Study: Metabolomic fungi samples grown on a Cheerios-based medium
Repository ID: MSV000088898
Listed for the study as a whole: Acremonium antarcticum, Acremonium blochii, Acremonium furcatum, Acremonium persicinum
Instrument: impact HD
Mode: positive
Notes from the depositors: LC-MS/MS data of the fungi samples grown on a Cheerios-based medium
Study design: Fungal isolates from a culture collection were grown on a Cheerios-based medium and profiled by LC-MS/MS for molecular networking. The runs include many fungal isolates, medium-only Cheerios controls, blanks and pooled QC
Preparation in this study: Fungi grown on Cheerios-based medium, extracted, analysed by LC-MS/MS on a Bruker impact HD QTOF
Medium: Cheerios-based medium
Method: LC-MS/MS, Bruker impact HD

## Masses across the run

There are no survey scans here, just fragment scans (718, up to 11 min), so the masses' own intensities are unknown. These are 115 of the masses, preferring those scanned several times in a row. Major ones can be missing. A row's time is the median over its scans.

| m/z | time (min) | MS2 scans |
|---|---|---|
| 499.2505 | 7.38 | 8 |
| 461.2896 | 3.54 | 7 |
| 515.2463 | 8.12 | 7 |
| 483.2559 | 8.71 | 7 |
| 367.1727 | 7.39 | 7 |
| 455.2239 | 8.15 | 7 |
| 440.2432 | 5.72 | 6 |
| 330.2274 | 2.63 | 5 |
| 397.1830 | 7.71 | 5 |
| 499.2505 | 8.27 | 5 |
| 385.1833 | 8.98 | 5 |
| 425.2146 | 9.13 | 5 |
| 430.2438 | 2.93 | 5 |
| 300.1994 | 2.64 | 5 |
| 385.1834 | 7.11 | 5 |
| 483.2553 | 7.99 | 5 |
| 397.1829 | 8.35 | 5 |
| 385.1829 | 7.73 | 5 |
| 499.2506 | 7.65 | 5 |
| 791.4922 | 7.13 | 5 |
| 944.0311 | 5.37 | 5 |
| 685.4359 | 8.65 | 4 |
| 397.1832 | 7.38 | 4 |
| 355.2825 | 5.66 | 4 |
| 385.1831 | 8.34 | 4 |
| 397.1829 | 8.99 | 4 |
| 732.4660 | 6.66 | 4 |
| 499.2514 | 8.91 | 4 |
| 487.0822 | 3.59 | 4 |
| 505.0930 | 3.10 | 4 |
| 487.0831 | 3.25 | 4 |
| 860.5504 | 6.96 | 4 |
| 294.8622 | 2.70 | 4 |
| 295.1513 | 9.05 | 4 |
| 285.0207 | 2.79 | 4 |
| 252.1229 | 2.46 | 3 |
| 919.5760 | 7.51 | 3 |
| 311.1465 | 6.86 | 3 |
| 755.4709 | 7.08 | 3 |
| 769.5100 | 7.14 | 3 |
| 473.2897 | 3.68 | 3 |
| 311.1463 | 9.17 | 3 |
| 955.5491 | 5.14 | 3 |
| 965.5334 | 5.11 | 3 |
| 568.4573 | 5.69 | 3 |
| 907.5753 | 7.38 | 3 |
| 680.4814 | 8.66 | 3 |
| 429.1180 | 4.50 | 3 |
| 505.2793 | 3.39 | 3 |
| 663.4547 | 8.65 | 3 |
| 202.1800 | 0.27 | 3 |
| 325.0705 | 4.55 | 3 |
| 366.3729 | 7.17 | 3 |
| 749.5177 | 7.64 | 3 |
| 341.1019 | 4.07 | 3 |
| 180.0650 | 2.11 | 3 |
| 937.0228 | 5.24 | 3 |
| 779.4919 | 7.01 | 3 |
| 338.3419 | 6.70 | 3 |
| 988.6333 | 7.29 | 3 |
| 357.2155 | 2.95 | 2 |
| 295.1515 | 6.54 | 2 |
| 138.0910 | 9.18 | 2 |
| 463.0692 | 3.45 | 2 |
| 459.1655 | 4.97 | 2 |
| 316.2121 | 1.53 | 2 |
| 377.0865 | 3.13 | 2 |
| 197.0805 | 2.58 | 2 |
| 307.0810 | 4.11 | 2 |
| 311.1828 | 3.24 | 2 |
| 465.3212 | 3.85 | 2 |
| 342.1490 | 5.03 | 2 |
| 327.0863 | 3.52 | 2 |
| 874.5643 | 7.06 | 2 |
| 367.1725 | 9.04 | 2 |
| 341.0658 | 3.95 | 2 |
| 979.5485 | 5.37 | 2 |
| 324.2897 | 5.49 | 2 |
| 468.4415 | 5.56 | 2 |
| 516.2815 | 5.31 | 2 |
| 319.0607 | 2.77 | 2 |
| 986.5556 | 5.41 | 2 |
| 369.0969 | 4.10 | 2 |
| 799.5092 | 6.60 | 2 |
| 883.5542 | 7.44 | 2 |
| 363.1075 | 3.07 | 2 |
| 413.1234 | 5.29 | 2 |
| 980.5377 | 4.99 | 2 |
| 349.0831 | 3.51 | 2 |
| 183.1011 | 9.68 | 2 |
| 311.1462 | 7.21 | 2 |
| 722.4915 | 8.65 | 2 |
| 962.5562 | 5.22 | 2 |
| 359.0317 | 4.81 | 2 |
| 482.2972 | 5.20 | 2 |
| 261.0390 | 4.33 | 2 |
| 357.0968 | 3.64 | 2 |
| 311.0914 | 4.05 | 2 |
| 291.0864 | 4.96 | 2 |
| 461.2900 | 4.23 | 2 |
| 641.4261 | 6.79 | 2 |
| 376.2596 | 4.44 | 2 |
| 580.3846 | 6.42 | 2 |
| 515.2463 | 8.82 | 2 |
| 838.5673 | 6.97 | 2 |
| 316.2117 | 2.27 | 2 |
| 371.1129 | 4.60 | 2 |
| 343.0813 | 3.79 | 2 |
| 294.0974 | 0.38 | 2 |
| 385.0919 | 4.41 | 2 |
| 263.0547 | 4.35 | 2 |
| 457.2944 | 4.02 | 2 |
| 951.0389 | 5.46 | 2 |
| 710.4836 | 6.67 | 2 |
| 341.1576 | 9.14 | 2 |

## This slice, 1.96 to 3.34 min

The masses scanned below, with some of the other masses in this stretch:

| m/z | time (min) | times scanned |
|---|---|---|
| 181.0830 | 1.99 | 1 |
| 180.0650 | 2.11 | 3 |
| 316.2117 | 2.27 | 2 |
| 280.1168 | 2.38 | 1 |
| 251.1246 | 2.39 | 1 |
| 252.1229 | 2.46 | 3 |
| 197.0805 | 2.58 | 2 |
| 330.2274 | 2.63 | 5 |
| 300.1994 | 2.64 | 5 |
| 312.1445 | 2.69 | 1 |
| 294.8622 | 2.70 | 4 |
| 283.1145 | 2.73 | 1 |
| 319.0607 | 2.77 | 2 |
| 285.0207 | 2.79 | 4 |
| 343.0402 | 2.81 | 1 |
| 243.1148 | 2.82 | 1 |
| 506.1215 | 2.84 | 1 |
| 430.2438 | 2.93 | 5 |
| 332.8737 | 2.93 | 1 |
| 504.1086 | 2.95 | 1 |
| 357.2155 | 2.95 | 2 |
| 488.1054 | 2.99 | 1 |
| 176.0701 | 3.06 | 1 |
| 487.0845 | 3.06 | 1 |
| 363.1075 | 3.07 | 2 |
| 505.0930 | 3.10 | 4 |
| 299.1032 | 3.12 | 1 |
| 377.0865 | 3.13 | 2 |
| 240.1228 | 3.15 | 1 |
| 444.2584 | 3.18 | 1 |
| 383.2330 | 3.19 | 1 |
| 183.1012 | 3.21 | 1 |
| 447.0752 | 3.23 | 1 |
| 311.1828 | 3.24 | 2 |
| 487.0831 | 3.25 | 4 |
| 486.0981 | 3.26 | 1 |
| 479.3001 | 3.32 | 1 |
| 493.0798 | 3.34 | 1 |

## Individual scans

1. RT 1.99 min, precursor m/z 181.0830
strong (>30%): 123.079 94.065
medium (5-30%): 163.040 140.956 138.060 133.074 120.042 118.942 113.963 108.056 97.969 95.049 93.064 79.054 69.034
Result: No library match. No confident formula.

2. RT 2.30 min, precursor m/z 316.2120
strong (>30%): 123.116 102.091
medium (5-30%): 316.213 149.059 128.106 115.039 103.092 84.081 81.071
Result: Ion C16H30NO5+, likely [M+H]+ of C16H29NO5; structure open. (p = 0.91). Likely class: Fatty Acyls.
Ranked candidates for C16H29NO5 [M+H]+: 11% COC(=O)CCC(=O)OCCN1C(C)(C)CC(O)CC1(C)C | 3% CC1(C)CC(OC(=O)CCCC(=O)O)CC(C)(C)N1CCO (in silico) | 3% COC(=O)CCC(=O)OC1CC(C)(C)N(CCO)C(C)(C)C1 (in silico) | 83% other
Fragment ions: 81.071: C6H9+ | 84.081: C5H10N+ | 102.091: C5H12NO+ | 115.039: C5H7O3+ | 123.116: C9H15+ (loss of C7H15NO5) | 128.106: C7H14NO+ (loss of C9H16O4) | 149.059: C9H9O2+ | 316.213: C16H30NO5+ precursor

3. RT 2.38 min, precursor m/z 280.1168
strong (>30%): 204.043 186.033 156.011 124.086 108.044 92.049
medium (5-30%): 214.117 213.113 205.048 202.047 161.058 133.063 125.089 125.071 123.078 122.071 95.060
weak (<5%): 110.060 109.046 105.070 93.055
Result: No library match. No confident formula. Low-mass fragments fit 124.086 C6H10N3+, 122.071 C6H8N3+, 108.044 C6H6NO+, 95.060 C5H7N2+, 92.049 C6H6N+.

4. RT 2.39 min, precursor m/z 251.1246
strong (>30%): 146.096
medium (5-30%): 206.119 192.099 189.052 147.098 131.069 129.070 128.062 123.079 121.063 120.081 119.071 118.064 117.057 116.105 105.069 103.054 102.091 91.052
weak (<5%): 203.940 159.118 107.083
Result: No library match. No confident formula. Low-mass fragments fit 146.096 C10H12N+, 120.081 C8H10N+, 102.091 C5H12NO+.

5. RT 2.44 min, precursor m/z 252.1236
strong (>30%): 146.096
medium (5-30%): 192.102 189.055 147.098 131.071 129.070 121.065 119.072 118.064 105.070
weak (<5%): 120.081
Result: Ion C13H18NO4+, likely [M+H]+ of C13H17NO4; structure open. (p = 0.99). Likely class: Carboxylic acids and derivatives.
Ranked candidates for C13H17NO4 [M+H]+: 24% 1-methyl hydrogen 3-phenyl-2(s),2'(s)-iminodipropionate, COC(=O)C(Cc1ccccc1)NC(C)C(=O)O | 76% other
Fragment ions: 105.070: C8H9+ (loss of C5H9NO4) | 118.064: C8H8N+ (loss of C5H10O4) | 119.072: C8H9N+• | 121.065: C8H9O+ (loss of C5H9NO3) | 129.070: C10H9+ (loss of C3H9NO4) | 146.096: C10H12N+ (loss of C3H6O4) | 189.055: C11H9O3+ | 192.102: C11H14NO2+ (loss of C2H4O2)

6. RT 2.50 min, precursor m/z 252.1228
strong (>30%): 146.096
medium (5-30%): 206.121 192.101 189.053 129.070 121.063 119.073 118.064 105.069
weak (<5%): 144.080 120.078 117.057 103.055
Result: Ion C13H18NO4+, likely [M+H]+ of C13H17NO4; structure open. (p = 0.99). Likely class: Carboxylic acids and derivatives.
Ranked candidates for C13H17NO4 [M+H]+: 24% 1-methyl hydrogen 3-phenyl-2(s),2'(s)-iminodipropionate, COC(=O)C(Cc1ccccc1)NC(C)C(=O)O | 76% other
Fragment ions: 103.055: C8H7+ (loss of C5H11NO4) | 105.069: C8H9+ (loss of C5H9NO4) | 118.064: C8H8N+ (loss of C5H10O4) | 119.073: C8H9N+• | 129.070: C10H9+ (loss of C3H9NO4) | 144.080: C10H10N+ (loss of C3H8O4) | 146.096: C10H12N+ (loss of C3H6O4) | 189.053: C11H9O3+ | 192.101: C11H14NO2+ (loss of C2H4O2)

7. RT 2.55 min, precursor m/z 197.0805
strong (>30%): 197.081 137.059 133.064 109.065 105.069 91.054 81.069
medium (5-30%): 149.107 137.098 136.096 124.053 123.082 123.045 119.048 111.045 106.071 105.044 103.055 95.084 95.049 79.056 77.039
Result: Ion C10H13O4+, likely [M+H]+ of C10H12O4; structure open. (p = 0.97).
Ranked candidates for C10H12O4 [M+H]+: 7% 4-(2-methyl-6-oxopyran-3-yl)butanoic acid, Cc1oc(=O)ccc1CCCC(=O)O | 4% 5-methyl-5-[(E)-(2-oxooxolan-3-ylidene)methyl]oxolan-2-one, CC1(C=C2CCOC2=O)CCC(=O)O1 | 89% other
Fragment ions: 77.039: C6H5+ (loss of C4H8O4) | 81.069: C6H9+ (loss of C4H4O4) | 91.054: C7H7+ (loss of C3H6O4) | 95.049: C6H7O+ (loss of C4H6O3) | 103.055: C8H7+ (loss of C2H6O4) | 105.069: C8H9+ (loss of C2H4O4) | 109.065: C7H9O+ (loss of C3H4O3) | 111.045: C6H7O2+ (loss of C4H6O2) | 119.048: C8H7O+ (loss of C2H6O3) | 133.064: C9H9O+ (loss of CH2O2 + H2O) | 137.059: C8H9O2+ (loss of C2H4O2) | 197.081: C10H13O4+ precursor

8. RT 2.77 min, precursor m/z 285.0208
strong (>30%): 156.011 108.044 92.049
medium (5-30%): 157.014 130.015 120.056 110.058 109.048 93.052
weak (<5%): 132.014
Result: Neutral formula C10H9ClN4O2S ([M+H]+); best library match Sulfachloropyridazine, SMILES Nc1ccc(S(=O)(=O)Nc2ccc(Cl)nn2)cc1. Belongs to Benzene and substituted derivatives.
Fragment ions: 92.049: C6H6N+ (*c1ccc(N)cc1) | 108.044: C6H6NO+ (loss of C4H4ClN3OS) | 120.056: C6H6N3+ (loss of C4H4ClNO2S) | 156.011: C6H6NO2S+ (*S(=O)(=O)c1ccc(N)cc1)

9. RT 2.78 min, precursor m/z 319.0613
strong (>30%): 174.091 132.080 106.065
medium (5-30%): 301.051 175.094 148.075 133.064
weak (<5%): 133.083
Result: Tentatively CC(=O)Nc1ccc(CC(CO)NC(=O)C(Cl)Cl)cc1 (C13H16Cl2N2O3, [M+H]+). (p = 0.51).
Ranked candidates for C13H16Cl2N2O3 [M+H]+: 51% CC(=O)Nc1ccc(CC(CO)NC(=O)C(Cl)Cl)cc1 | 49% other
Fragment ions: 106.065: C7H8N+ | 132.080: C9H10N+ (loss of C4H7Cl2NO3) | 133.064: C9H9O+ (loss of C4H8Cl2N2O2) | 148.075: C9H10NO+ (loss of C4H7Cl2NO2) | 174.091: C11H12NO+ (loss of C2H5Cl2NO2)

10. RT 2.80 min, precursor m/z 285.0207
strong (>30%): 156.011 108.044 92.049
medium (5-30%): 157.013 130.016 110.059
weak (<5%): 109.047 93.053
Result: C10H9ClN4O2S, seen as [M+H]+. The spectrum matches Sulfachloropyridazine, Nc1ccc(S(=O)(=O)Nc2ccc(Cl)nn2)cc1 (MSI level 2). No standard was run, so an isomer is possible. Belongs to Benzenoids > Benzene and substituted derivatives.
Fragment ions: 92.049: C6H6N+ (*c1ccc(N)cc1) | 108.044: C6H6NO+ (loss of C4H4ClN3OS) | 110.059: C6H8NO+ (loss of C4H2ClN3OS) | 130.016: C4H5ClN3+ (*Nc1ccc(Cl)nn1) | 156.011: C6H6NO2S+ (*S(=O)(=O)c1ccc(N)cc1)

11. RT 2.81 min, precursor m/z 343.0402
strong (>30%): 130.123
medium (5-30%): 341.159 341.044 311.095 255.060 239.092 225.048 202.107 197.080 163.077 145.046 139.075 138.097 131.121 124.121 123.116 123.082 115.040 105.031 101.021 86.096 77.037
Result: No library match. No confident formula. Low-mass fragments fit 139.075 C8H11O2+, 123.116 C9H15+, 86.096 C5H12N+.

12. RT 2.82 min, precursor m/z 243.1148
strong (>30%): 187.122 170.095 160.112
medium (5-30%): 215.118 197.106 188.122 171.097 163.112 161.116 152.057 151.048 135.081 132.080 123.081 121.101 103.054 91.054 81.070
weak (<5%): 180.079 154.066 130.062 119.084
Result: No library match. No confident formula. Low-mass fragments fit 103.054 C8H7+, 91.054 C7H7+, 81.070 C6H9+.

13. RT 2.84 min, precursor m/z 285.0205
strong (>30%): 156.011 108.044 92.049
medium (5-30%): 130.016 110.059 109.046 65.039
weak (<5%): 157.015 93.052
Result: C10H9ClN4O2S, seen as [M+H]+. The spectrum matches Sulfachloropyridazine, Nc1ccc(S(=O)(=O)Nc2ccc(Cl)nn2)cc1 (MSI level 2). Isomers are not excluded. Belongs to Benzene and substituted derivatives.
Fragment ions: 65.039: C5H5+ | 92.049: C6H6N+ (*c1ccc(N)cc1) | 108.044: C6H6NO+ (loss of C4H4ClN3OS) | 110.059: C6H8NO+ (loss of C4H2ClN3OS) | 130.016: C4H5ClN3+ (*Nc1ccc(Cl)nn1) | 156.011: C6H6NO2S+ (*S(=O)(=O)c1ccc(N)cc1)

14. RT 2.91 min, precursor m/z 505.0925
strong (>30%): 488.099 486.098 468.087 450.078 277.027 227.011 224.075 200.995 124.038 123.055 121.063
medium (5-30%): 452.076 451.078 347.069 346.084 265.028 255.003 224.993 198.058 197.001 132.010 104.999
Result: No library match. No confident formula.

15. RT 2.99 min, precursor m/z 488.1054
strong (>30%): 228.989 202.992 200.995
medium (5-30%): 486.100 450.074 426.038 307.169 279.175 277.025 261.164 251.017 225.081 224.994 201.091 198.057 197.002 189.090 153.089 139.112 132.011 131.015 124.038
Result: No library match. No confident formula. Low-mass fragments fit 139.112 C9H15O+.

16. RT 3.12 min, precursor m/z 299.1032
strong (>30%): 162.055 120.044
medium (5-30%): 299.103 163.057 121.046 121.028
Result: Tentative composition C16H15N2O4+. (p = 0.50).
Ranked candidates for C16H14N2O4 [M+H]+: 34% 4-[(4-acetamidobenzoyl)amino]benzoic acid, CC(=O)Nc1ccc(C(=O)Nc2ccc(C(=O)O)cc2)cc1 | 4% 2-[(3-acetamidobenzoyl)amino]benzoic acid, CC(=O)Nc1cccc(C(=O)Nc2ccccc2C(=O)O)c1 | 3% 4-[(2-acetamidobenzoyl)amino]benzoic acid, CC(=O)Nc1ccccc1C(=O)Nc1ccc(C(=O)O)cc1 | 3% 2-[(4-acetamidobenzoyl)amino]benzoic acid, CC(=O)Nc1ccc(C(=O)Nc2ccccc2C(=O)O)cc1 | 56% other
Fragment ions: 120.044: C7H6NO+ (loss of C9H9NO3) | 121.028: C7H5O2+ (loss of C9H10N2O2) | 162.055: C9H8NO2+ (loss of C7H7NO2) | 299.103: C16H15N2O4+ precursor

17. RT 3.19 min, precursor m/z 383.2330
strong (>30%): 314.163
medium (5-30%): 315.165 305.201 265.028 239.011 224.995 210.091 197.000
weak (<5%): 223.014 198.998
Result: Tentative composition C23H31N2O3+. A better scan would help confirm this.

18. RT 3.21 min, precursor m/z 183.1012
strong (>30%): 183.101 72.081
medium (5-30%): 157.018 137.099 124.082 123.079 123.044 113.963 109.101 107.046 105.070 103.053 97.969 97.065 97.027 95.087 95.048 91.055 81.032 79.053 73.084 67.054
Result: Tentative composition C10H15O3+. Much of the strong signal is not assigned to this ion.

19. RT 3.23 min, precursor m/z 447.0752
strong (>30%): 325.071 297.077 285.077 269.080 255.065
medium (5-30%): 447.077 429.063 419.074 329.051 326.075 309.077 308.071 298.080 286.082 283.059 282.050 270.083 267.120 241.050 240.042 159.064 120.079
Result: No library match. Formula candidates: C22H15N4O5S+ 0.38.

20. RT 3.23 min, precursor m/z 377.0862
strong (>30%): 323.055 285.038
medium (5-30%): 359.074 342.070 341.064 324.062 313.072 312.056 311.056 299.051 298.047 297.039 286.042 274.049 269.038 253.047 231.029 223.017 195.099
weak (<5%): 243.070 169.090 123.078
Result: Ion C18H17O9+, likely [M+H]+ of C18H16O9; structure open. (p = 0.90).
Fragment ions: 231.029: C12H7O5+ (loss of C6H10O4) | 285.038: C15H9O6+ (loss of C3H8O3) | 297.039: C16H9O6+ | 323.055: C18H11O6+ (loss of 3 H2O) | 341.064: C18H13O7+ (loss of 2 H2O) | 359.074: C18H15O8+ (loss of H2O)

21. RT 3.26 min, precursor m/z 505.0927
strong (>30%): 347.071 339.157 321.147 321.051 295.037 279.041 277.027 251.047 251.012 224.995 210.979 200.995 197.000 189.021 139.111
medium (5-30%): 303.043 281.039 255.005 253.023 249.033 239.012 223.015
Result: Tentative composition C21H26ClO10S+. (p = 0.58).
Ranked candidates for C21H25ClO10S [M+H]+: 31% CC(O)CC(O)C(SCC(O)C(=O)O)C(O)C=CCc1cc2c(Cl)c(O)cc(O)c2c(=O)o1 | 69% other
Fragment ions: 139.111: C9H15O+ | 189.021: C7H9O4S+ | 197.000: C9H6ClO3+ | 200.995: C8H6ClO4+ | 210.979: C9H4ClO4+ | 223.015: C11H8ClO3+ | 251.047: C13H12ClO3+ | 255.005: C11H8ClO5+ | 279.041: C14H12ClO4+ | 281.039: C14H14ClO2S+ | 295.037: C14H12ClO5+ | 303.043: C13H16ClO4S+ | 321.051: C16H14ClO5+ (loss of C5H12O5S) | 347.071: C15H20ClO5S+ (loss of C6H6O5)

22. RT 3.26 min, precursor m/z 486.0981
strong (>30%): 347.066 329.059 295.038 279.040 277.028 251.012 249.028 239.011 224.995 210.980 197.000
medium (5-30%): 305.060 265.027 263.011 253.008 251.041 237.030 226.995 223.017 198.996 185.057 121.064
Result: Tentative composition C21H25ClNO8S+. (p = 0.57).
Fragment ions: 121.064: C8H9O+ | 185.057: C6H14ClO4+ | 197.000: C9H6ClO3+ | 226.995: C6H8ClO7+ | 237.030: C12H10ClO3+ | 251.041: C11H9NO6+• | 253.008: C12H10ClO2S+ | 277.028: C11H14ClO4S+ | 279.040: C14H12ClO4+ | 305.060: C13H18ClO4S+ (loss of C8H7NO4) | 329.059: C15H18ClO4S+ (loss of C6H7NO4) | 347.066: C18H16ClO5+ (loss of C3H9NO3S)

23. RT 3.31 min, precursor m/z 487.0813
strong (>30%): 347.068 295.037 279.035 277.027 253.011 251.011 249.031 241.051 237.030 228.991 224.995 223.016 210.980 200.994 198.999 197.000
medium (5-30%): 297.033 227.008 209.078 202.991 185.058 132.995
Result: Ion C21H24ClO9S+, likely [M+H]+ of C21H23ClO9S; structure open. (p = 0.76).
Fragment ions: 132.995: C4H5O3S+ | 185.058: C6H14ClO4+ | 197.000: C9H6ClO3+ | 198.999: C5H8ClO6+ | 200.994: C8H6ClO4+ | 202.991: C8H8ClO2S+ | 223.016: C11H8ClO3+ | 224.995: C10H6ClO4+ | 237.030: C12H10ClO3+ | 241.051: C11H13O4S+ | 249.031: C13H10ClO3+ | 297.033: C14H14ClO3S+ (loss of C7H10O6)

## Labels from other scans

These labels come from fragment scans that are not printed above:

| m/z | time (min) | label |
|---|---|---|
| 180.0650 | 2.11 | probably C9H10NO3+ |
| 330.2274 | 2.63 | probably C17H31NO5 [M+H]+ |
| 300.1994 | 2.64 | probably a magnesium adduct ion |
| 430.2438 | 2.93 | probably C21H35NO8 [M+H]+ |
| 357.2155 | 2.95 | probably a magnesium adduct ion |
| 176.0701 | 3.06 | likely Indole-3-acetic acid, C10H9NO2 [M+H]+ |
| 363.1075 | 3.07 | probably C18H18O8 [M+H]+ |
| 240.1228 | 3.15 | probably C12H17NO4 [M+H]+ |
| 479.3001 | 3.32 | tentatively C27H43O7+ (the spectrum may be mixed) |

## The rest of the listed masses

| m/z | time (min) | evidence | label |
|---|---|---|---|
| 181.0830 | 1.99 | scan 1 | unassigned |
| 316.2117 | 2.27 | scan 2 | probably C16H29NO5 [M+H]+ |
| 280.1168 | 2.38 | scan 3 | unassigned |
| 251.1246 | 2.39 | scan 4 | unassigned |
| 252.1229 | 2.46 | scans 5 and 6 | probably C13H17NO4 [M+H]+ |
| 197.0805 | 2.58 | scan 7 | probably C10H12O4 [M+H]+ |
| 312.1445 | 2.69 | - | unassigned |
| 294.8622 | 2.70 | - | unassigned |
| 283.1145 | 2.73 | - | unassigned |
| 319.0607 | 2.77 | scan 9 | tentatively CC(=O)Nc1ccc(CC(CO)NC(=O)C(Cl)Cl)cc1, C13H16Cl2N2O3 [M+H]+ |
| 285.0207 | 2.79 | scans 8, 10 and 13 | putatively Sulfachloropyridazine, C10H9ClN4O2S [M+H]+, often an added standard |
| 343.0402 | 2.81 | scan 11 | unassigned |
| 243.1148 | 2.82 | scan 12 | unassigned |
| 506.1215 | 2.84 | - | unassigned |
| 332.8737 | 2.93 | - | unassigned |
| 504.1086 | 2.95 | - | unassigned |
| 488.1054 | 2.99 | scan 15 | unassigned |
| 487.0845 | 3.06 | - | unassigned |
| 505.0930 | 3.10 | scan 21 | tentatively C21H26ClO10S+ |
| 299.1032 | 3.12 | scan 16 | tentatively C16H15N2O4+ |
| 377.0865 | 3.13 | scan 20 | probably C18H16O9 [M+H]+ |
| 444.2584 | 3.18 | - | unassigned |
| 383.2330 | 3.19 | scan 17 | tentatively C23H31N2O3+ |
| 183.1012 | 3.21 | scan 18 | tentatively C10H15O3+ (the spectrum may be mixed) |
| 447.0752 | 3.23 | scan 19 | unassigned |
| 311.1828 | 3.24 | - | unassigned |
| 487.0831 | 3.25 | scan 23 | probably C21H23ClO9S [M+H]+ |
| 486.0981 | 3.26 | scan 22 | tentatively C21H25ClNO8S+ |
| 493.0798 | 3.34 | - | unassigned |